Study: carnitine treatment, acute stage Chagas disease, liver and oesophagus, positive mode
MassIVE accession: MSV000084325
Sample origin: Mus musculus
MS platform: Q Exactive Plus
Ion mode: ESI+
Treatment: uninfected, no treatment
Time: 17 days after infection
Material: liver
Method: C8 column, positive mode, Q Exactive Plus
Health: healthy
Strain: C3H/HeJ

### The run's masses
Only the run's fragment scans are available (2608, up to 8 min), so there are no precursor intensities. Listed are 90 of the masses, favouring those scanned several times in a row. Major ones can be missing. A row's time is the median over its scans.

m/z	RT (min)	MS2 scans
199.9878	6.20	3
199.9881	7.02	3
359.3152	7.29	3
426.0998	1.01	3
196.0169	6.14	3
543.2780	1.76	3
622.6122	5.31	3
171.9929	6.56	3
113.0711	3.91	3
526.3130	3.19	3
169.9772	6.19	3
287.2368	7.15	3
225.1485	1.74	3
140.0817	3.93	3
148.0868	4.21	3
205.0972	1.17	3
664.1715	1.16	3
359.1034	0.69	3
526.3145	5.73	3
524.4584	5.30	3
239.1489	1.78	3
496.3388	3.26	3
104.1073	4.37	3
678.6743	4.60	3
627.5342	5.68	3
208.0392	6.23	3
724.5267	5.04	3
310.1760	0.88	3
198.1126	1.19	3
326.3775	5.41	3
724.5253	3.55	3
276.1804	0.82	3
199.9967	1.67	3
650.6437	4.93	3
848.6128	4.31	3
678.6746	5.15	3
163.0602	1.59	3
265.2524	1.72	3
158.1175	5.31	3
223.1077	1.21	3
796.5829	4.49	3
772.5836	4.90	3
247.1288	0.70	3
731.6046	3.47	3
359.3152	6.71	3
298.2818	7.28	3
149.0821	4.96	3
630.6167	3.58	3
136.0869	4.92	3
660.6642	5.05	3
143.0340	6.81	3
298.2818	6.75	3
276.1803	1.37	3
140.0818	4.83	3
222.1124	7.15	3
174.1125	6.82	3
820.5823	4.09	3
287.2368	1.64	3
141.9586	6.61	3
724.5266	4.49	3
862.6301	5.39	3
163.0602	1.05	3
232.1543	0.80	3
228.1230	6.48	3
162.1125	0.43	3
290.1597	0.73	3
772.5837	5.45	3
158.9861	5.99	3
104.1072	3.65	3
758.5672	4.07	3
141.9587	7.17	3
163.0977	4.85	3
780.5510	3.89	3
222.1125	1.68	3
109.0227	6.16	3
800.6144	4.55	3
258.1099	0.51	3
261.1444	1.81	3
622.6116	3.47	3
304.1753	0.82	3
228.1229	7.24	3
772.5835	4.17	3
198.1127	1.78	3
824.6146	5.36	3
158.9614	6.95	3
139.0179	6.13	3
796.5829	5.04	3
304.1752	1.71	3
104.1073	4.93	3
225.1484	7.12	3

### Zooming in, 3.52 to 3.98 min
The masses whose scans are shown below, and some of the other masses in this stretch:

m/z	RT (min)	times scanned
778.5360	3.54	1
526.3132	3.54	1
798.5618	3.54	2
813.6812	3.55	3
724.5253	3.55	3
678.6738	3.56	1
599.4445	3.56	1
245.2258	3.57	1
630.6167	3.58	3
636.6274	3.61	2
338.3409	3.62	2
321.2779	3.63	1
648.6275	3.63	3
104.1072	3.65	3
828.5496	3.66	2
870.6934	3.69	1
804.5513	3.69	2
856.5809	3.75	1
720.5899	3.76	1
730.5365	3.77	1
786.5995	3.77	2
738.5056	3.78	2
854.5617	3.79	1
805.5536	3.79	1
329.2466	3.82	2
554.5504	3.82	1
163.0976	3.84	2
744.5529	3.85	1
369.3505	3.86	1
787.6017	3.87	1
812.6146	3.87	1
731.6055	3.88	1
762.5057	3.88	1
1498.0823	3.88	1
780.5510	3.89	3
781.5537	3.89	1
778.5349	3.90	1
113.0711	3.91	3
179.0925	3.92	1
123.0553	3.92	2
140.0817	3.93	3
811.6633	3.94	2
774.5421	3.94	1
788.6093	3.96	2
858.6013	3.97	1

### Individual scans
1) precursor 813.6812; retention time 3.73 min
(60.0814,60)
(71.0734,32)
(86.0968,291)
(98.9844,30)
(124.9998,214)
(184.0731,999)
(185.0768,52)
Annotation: Level 3: SM 42:2;O2 | C47H93N2O6P | [M+H]+.
Annotated peaks: m/z 60.0814 C3H10N+; m/z 86.0968 C5H12N+; m/z 124.9998 C2H6O4P+; m/z 184.0731 C5H15NO4P+

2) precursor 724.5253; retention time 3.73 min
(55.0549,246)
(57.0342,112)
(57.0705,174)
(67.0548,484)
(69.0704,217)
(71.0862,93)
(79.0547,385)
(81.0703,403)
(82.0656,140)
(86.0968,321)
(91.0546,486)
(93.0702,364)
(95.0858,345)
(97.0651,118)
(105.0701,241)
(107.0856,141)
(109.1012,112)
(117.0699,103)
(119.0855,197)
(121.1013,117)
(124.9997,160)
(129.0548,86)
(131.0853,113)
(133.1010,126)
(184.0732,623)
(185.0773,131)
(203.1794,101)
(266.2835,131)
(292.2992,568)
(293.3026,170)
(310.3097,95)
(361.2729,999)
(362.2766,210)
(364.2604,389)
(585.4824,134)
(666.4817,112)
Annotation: Ion formula C41H75NO7P+; adduct and structure open. Class: Glycerophospholipids.
Annotated peaks: m/z 55.0549 C4H7+; m/z 57.0342 C3H5O+; m/z 57.0705 C4H9+; m/z 67.0548 C5H7+; m/z 69.0704 C5H9+; m/z 71.0862 C5H11+; m/z 79.0547 C6H7+; m/z 81.0703 C6H9+; m/z 82.0656 C5H8N+; m/z 86.0968 C5H12N+; m/z 91.0546 C7H7+; m/z 93.0702 C7H9+; m/z 95.0858 C7H11+; m/z 97.0651 C6H9O+; m/z 105.0701 C8H9+; m/z 107.0856 C8H11+; m/z 109.1012 C8H13+; m/z 117.0699 C9H9+; m/z 119.0855 C9H11+; m/z 121.1013 C9H13+; m/z 124.9997 C2H6O4P+; m/z 129.0548 C6H9O3+; m/z 131.0853 C10H11+; m/z 133.1010 C10H13+; m/z 184.0732 C5H15NO4P+; m/z 203.1794 C15H23+; m/z 266.2835 C18H36N+; m/z 292.2992 C20H38N+; m/z 310.3097 C20H40NO+; m/z 361.2729 C23H37O3+; m/z 364.2604 C18H39NO4P+

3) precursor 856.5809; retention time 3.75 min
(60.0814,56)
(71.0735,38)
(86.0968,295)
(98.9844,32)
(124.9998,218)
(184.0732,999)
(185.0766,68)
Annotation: PC 42:9, C50H82NO8P, [M+H]+; phosphatidylcholine by its class-specific fragments. Only the total of carbons and double bonds is known.
Annotated peaks: m/z 60.0814 C3H10N+; m/z 86.0968 C5H12N+; m/z 124.9998 C2H6O4P+; m/z 184.0732 C5H15NO4P+

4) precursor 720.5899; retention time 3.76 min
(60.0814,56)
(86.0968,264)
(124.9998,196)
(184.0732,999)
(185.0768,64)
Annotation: ether phosphatidylcholine; PC O-32:0; C40H82NO7P; [M+H]+. Only the total of carbons and double bonds is known.
Annotated peaks: m/z 60.0814 C3H10N+; m/z 86.0968 C5H12N+; m/z 124.9998 C2H6O4P+; m/z 184.0732 C5H15NO4P+

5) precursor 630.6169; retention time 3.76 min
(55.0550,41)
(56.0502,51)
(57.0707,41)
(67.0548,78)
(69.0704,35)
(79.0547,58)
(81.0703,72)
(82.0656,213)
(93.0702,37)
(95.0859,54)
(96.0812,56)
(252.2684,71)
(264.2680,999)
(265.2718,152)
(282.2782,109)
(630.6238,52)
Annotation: The fragments point to ceramide: Cer 18:1;O2/24:1, C42H81NO3, [M+H-H2O]+. Double-bond positions are not determined.
Annotated peaks: m/z 55.0550 C4H7+; m/z 56.0502 C3H6N+; m/z 57.0707 C4H9+; m/z 67.0548 C5H7+; m/z 79.0547 C6H7+; m/z 81.0703 C6H9+; m/z 82.0656 C5H8N+; m/z 95.0859 C7H11+; m/z 96.0812 C6H10N+; m/z 252.2684 C17H34N+; m/z 264.2680 C18H34N+; m/z 630.6238 precursor

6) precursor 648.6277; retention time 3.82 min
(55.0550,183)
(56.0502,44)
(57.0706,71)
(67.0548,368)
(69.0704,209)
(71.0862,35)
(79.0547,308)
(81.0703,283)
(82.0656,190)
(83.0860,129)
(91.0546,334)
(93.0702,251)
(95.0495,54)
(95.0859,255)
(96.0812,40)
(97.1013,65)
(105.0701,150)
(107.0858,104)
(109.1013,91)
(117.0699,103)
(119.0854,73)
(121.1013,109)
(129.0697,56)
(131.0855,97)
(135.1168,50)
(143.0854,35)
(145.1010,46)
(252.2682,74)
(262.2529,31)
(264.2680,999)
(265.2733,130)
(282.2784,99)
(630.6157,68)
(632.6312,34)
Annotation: The fragments point to ceramide: Cer 18:1;O2/24:1, C42H81NO3, [M+H]+.
Annotated peaks: m/z 55.0550 C4H7+; m/z 56.0502 C3H6N+; m/z 57.0706 C4H9+; m/z 67.0548 C5H7+; m/z 69.0704 C5H9+; m/z 79.0547 C6H7+; m/z 81.0703 C6H9+; m/z 82.0656 C5H8N+; m/z 83.0860 C6H11+; m/z 91.0546 C7H7+; m/z 93.0702 C7H9+; m/z 95.0495 C6H7O+; m/z 95.0859 C7H11+; m/z 96.0812 C6H10N+; m/z 97.1013 C7H13+; m/z 105.0701 C8H9+; m/z 107.0858 C8H11+; m/z 109.1013 C8H13+; m/z 117.0699 C9H9+; m/z 119.0854 C9H11+; m/z 121.1013 C9H13+; m/z 129.0697 C10H9+; m/z 131.0855 C10H11+; m/z 135.1168 C10H15+; m/z 145.1010 C11H13+; m/z 252.2682 C17H34N+; m/z 264.2680 C18H34N+; m/z 282.2784 C18H36NO+

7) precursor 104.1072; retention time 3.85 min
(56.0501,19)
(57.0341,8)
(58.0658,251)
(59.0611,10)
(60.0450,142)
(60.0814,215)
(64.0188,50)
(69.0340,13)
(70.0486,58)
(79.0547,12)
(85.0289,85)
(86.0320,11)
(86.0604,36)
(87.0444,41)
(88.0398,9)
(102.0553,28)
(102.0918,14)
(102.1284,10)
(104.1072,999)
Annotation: C5H14NO, seen as [M]+; assigned to Choline, C[N+](C)(C)CCO.
Annotated peaks: m/z 56.0501 C3H6N+; m/z 58.0658 C3H8N+ dimethyliminium; m/z 60.0450 C2H6NO+ loss of C3H8; m/z 60.0814 C3H10N+ protonated trimethylamine; m/z 104.1072 precursor
Structure candidates for C5H14NO [M]+, most likely first: Choline, C[N+](C)(C)CCO, p=90%; none of these, p=10%

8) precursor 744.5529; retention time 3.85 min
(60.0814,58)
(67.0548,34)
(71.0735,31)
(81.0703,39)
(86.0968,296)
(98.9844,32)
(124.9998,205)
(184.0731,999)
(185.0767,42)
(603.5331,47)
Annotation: Ion formula C41H79NO8P+; adduct and structure open.
Annotated peaks: m/z 60.0814 C3H10N+; m/z 86.0968 C5H12N+; m/z 124.9998 C2H6O4P+; m/z 184.0731 C5H15NO4P+; m/z 603.5331 C39H71O4+

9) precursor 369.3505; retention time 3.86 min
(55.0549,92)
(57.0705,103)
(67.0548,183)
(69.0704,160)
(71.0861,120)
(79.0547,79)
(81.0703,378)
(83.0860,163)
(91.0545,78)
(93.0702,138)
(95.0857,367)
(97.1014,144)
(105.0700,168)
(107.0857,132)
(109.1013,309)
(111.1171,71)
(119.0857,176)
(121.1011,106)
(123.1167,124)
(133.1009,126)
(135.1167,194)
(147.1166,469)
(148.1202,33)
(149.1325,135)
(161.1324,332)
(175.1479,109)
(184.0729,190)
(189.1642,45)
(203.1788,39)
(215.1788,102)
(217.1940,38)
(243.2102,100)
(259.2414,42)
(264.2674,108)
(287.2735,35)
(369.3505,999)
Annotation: Level 4: C27H45+.
Annotated peaks: m/z 55.0549 C4H7+; m/z 57.0705 C4H9+; m/z 67.0548 C5H7+; m/z 69.0704 C5H9+; m/z 71.0861 C5H11+; m/z 79.0547 C6H7+; m/z 81.0703 C6H9+; m/z 83.0860 C6H11+; m/z 91.0545 C7H7+; m/z 93.0702 C7H9+; m/z 95.0857 C7H11+; m/z 97.1014 C7H13+; m/z 105.0700 C8H9+; m/z 107.0857 C8H11+; m/z 109.1013 C8H13+; m/z 111.1171 C8H15+; m/z 119.0857 C9H11+; m/z 121.1011 C9H13+; m/z 123.1167 C9H15+; m/z 133.1009 C10H13+; m/z 135.1167 C10H15+; m/z 147.1166 C11H15+; m/z 149.1325 C11H17+; m/z 161.1324 C12H17+; m/z 175.1479 C13H19+; m/z 189.1642 C14H21+; m/z 203.1788 C15H23+; m/z 215.1788 C16H23+; m/z 243.2102 C18H27+; m/z 259.2414 C19H31+; m/z 287.2735 C21H35+ loss of C6H10; m/z 369.3505 precursor

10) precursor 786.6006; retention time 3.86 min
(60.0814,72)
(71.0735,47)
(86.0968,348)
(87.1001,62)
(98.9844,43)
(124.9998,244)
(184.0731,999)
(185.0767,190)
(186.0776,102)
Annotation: Fragments are those of a phosphatidylcholine. Mass fits PC 36:2, C44H84NO8P, as [M+H]+. Only the total of carbons and double bonds is known.
Annotated peaks: m/z 60.0814 C3H10N+; m/z 86.0968 C5H12N+; m/z 98.9844 H4O4P+; m/z 124.9998 C2H6O4P+; m/z 184.0731 C5H15NO4P+

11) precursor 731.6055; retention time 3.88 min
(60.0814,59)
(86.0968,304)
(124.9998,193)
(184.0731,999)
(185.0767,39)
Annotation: [M+H]+ of SM 36:1;O2, C41H83N2O6P (rule-based lipid annotation).
Annotated peaks: m/z 60.0814 C3H10N+; m/z 86.0968 C5H12N+; m/z 124.9998 C2H6O4P+; m/z 184.0731 C5H15NO4P+

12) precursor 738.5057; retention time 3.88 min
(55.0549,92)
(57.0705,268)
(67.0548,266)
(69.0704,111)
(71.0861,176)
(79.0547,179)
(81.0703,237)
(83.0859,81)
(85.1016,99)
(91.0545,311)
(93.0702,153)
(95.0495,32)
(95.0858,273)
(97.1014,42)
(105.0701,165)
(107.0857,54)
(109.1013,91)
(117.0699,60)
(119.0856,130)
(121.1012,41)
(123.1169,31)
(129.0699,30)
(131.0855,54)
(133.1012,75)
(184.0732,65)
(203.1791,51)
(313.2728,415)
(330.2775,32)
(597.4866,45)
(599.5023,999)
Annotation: Lipid PE 34:2 (C39H74NO8P, [M+Na]+); chains and positions are not fixed. This ion alone may not settle the call.
Annotated peaks: m/z 55.0549 C4H7+; m/z 57.0705 C4H9+; m/z 67.0548 C5H7+; m/z 69.0704 C5H9+; m/z 71.0861 C5H11+; m/z 79.0547 C6H7+; m/z 81.0703 C6H9+; m/z 83.0859 C6H11+; m/z 85.1016 C6H13+; m/z 91.0545 C7H7+; m/z 93.0702 C7H9+; m/z 95.0858 C7H11+; m/z 97.1014 C7H13+; m/z 105.0701 C8H9+; m/z 107.0857 C8H11+; m/z 109.1013 C8H13+; m/z 117.0699 C9H9+; m/z 119.0856 C9H11+; m/z 121.1012 C9H13+; m/z 131.0855 C10H11+; m/z 133.1012 C10H13+; m/z 203.1791 C15H23+; m/z 313.2728 C19H37O3+; m/z 599.5023 C37H68NaO4+

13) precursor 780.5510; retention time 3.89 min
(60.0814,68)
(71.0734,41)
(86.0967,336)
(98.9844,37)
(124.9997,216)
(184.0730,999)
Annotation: [M+H]+ of PC 36:5, C44H78NO8P (rule-based lipid annotation).
Annotated peaks: m/z 60.0814 C3H10N+; m/z 86.0967 C5H12N+; m/z 124.9997 C2H6O4P+; m/z 184.0730 C5H15NO4P+

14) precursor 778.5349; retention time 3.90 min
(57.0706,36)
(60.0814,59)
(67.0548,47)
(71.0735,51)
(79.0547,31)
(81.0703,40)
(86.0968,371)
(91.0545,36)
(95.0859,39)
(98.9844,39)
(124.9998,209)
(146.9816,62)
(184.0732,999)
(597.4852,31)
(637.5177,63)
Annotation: Ion formula C44H77NO8P+; adduct and structure open. Class: Glycerophospholipids.
Annotated peaks: m/z 60.0814 C3H10N+; m/z 67.0548 C5H7+; m/z 81.0703 C6H9+; m/z 86.0968 C5H12N+; m/z 124.9998 C2H6O4P+; m/z 184.0732 C5H15NO4P+

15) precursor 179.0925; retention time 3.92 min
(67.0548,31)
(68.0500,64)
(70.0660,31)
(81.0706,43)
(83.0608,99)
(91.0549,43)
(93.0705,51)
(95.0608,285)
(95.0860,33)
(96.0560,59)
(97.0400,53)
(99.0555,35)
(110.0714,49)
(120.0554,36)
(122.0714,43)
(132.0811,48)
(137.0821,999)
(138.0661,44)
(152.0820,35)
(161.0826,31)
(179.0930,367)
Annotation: Ion formula C8H11N4O+; adduct and structure open.
Annotated peaks: m/z 68.0500 C4H6N+; m/z 81.0706 C6H9+ loss of C2H2N4O; m/z 83.0608 C4H7N2+ loss of C4H4N2O; m/z 95.0608 C5H7N2+ loss of C3H4N2O; m/z 96.0560 C4H6N3+ loss of C4H5NO; m/z 97.0400 C4H5N2O+ loss of C4H6N2; m/z 110.0714 C5H8N3+ loss of C3H3NO; m/z 122.0714 C6H8N3+ loss of C2H3NO; m/z 137.0821 C6H9N4+ loss of C2H2O; m/z 138.0661 C6H8N3O+ loss of C2H3N; m/z 179.0930 precursor

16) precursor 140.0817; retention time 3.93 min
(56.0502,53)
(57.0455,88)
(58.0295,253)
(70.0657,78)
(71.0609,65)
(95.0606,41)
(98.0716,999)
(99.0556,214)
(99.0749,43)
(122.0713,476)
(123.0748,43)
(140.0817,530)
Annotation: Ion formula C6H10N3O+; adduct and structure open.
Annotated peaks: m/z 56.0502 C3H6N+ loss of C3H4N2O; m/z 57.0455 C2H5N2+ loss of C4H5NO; m/z 58.0295 C2H4NO+ loss of C4H6N2; m/z 70.0657 C4H8N+ loss of C2H2N2O; m/z 71.0609 C3H7N2+ loss of C3H3NO; m/z 95.0606 C5H7N2+ loss of CH3NO; m/z 98.0716 C4H8N3+ loss of C2H2O; m/z 99.0556 C4H7N2O+ loss of C2H3N; m/z 122.0713 C6H8N3+ loss of H2O; m/z 140.0817 precursor

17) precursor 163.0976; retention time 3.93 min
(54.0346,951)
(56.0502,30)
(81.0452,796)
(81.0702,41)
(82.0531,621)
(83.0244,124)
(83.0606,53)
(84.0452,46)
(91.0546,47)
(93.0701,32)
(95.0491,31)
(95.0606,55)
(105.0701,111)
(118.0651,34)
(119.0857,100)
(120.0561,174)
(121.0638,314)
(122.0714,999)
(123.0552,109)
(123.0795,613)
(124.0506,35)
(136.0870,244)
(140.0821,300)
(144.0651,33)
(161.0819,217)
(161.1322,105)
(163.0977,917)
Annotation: Ion formula C8H11N4+; adduct and structure open.
Annotated peaks: m/z 54.0346 C3H4N+; m/z 81.0452 C4H5N2+ loss of C4H6N2; m/z 81.0702 C6H9+ loss of C2H2N4; m/z 83.0606 C4H7N2+ loss of C4H4N2; m/z 95.0606 C5H7N2+ loss of C3H4N2; m/z 120.0561 C6H6N3+ loss of C2H5N; m/z 121.0638 C6H7N3+•; m/z 122.0714 C6H8N3+ loss of C2H3N; m/z 123.0795 C6H9N3+•; m/z 136.0870 C7H10N3+ loss of HCN; m/z 163.0977 precursor

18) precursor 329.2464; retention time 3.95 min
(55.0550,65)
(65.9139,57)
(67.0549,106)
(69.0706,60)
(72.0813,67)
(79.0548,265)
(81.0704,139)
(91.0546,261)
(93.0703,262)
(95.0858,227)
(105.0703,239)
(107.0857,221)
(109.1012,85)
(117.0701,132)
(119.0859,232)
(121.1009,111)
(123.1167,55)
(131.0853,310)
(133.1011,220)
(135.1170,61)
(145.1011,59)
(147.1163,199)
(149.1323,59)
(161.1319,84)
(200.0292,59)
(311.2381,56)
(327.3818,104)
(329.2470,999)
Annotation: Ion formula C22H33O2+; adduct and structure open.
Annotated peaks: m/z 55.0550 C4H7+; m/z 67.0549 C5H7+; m/z 69.0706 C5H9+; m/z 79.0548 C6H7+; m/z 81.0704 C6H9+; m/z 91.0546 C7H7+; m/z 93.0703 C7H9+; m/z 95.0858 C7H11+; m/z 105.0703 C8H9+; m/z 107.0857 C8H11+; m/z 109.1012 C8H13+; m/z 117.0701 C9H9+; m/z 119.0859 C9H11+; m/z 121.1009 C9H13+; m/z 123.1167 C9H15+; m/z 131.0853 C10H11+; m/z 133.1011 C10H13+; m/z 135.1170 C10H15+; m/z 145.1011 C11H13+; m/z 147.1163 C11H15+; m/z 149.1323 C11H17+; m/z 161.1319 C12H17+; m/z 311.2381 C22H31O+ loss of H2O; m/z 329.2470 precursor

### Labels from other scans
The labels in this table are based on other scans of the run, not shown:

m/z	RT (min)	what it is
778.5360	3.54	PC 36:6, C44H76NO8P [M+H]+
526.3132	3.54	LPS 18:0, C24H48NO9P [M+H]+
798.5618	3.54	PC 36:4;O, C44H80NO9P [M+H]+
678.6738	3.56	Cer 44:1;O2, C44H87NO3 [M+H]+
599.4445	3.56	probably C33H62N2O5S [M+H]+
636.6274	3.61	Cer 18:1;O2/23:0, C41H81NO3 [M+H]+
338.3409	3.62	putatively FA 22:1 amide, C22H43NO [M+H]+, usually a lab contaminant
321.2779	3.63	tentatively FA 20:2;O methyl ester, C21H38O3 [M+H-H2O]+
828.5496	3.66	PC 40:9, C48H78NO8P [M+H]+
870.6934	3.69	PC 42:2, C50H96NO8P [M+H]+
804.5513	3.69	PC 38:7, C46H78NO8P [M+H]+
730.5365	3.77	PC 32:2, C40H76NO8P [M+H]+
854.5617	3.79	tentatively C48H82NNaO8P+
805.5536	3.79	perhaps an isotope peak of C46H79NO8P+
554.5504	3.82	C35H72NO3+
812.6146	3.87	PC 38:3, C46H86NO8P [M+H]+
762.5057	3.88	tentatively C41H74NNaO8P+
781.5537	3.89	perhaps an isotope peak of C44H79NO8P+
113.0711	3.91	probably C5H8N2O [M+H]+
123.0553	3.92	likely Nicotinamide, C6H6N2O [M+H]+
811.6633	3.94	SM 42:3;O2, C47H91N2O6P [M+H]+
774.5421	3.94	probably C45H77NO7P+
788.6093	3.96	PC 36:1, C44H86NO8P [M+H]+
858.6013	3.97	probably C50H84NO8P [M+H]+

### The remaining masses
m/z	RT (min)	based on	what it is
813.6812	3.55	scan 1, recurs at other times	SM 42:2;O2, C47H93N2O6P [M+H]+ (perhaps background, or a peak's tail)
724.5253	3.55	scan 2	C41H75NO7P+
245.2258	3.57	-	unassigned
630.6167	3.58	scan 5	Cer 18:1;O2/24:1, C42H81NO3 [M+H-H2O]+
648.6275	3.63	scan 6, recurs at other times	Cer 18:1;O2/24:1, C42H81NO3 [M+H]+ (perhaps background, or a peak's tail)
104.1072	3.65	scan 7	Choline, C5H14NO [M]+
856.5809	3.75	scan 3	PC 42:9, C50H82NO8P [M+H]+
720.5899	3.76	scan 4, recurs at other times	PC O-32:0, C40H82NO7P [M+H]+ (perhaps background, or a peak's tail)
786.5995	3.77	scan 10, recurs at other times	PC 36:2, C44H84NO8P [M+H]+ (perhaps background, or a peak's tail)
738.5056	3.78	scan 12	likely PE 34:2, C39H74NO8P [M+Na]+
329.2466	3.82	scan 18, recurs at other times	C22H33O2+ (perhaps background, or a peak's tail)
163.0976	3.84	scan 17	C8H11N4+
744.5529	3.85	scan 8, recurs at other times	C41H79NO8P+ (perhaps background, or a peak's tail)
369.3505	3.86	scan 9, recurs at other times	C27H45+ (perhaps background, or a peak's tail)
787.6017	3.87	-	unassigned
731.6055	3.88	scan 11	SM 36:1;O2, C41H83N2O6P [M+H]+
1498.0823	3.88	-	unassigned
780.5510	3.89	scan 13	PC 36:5, C44H78NO8P [M+H]+
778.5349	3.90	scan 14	C44H77NO8P+
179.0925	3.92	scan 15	C8H11N4O+
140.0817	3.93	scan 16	C6H10N3O+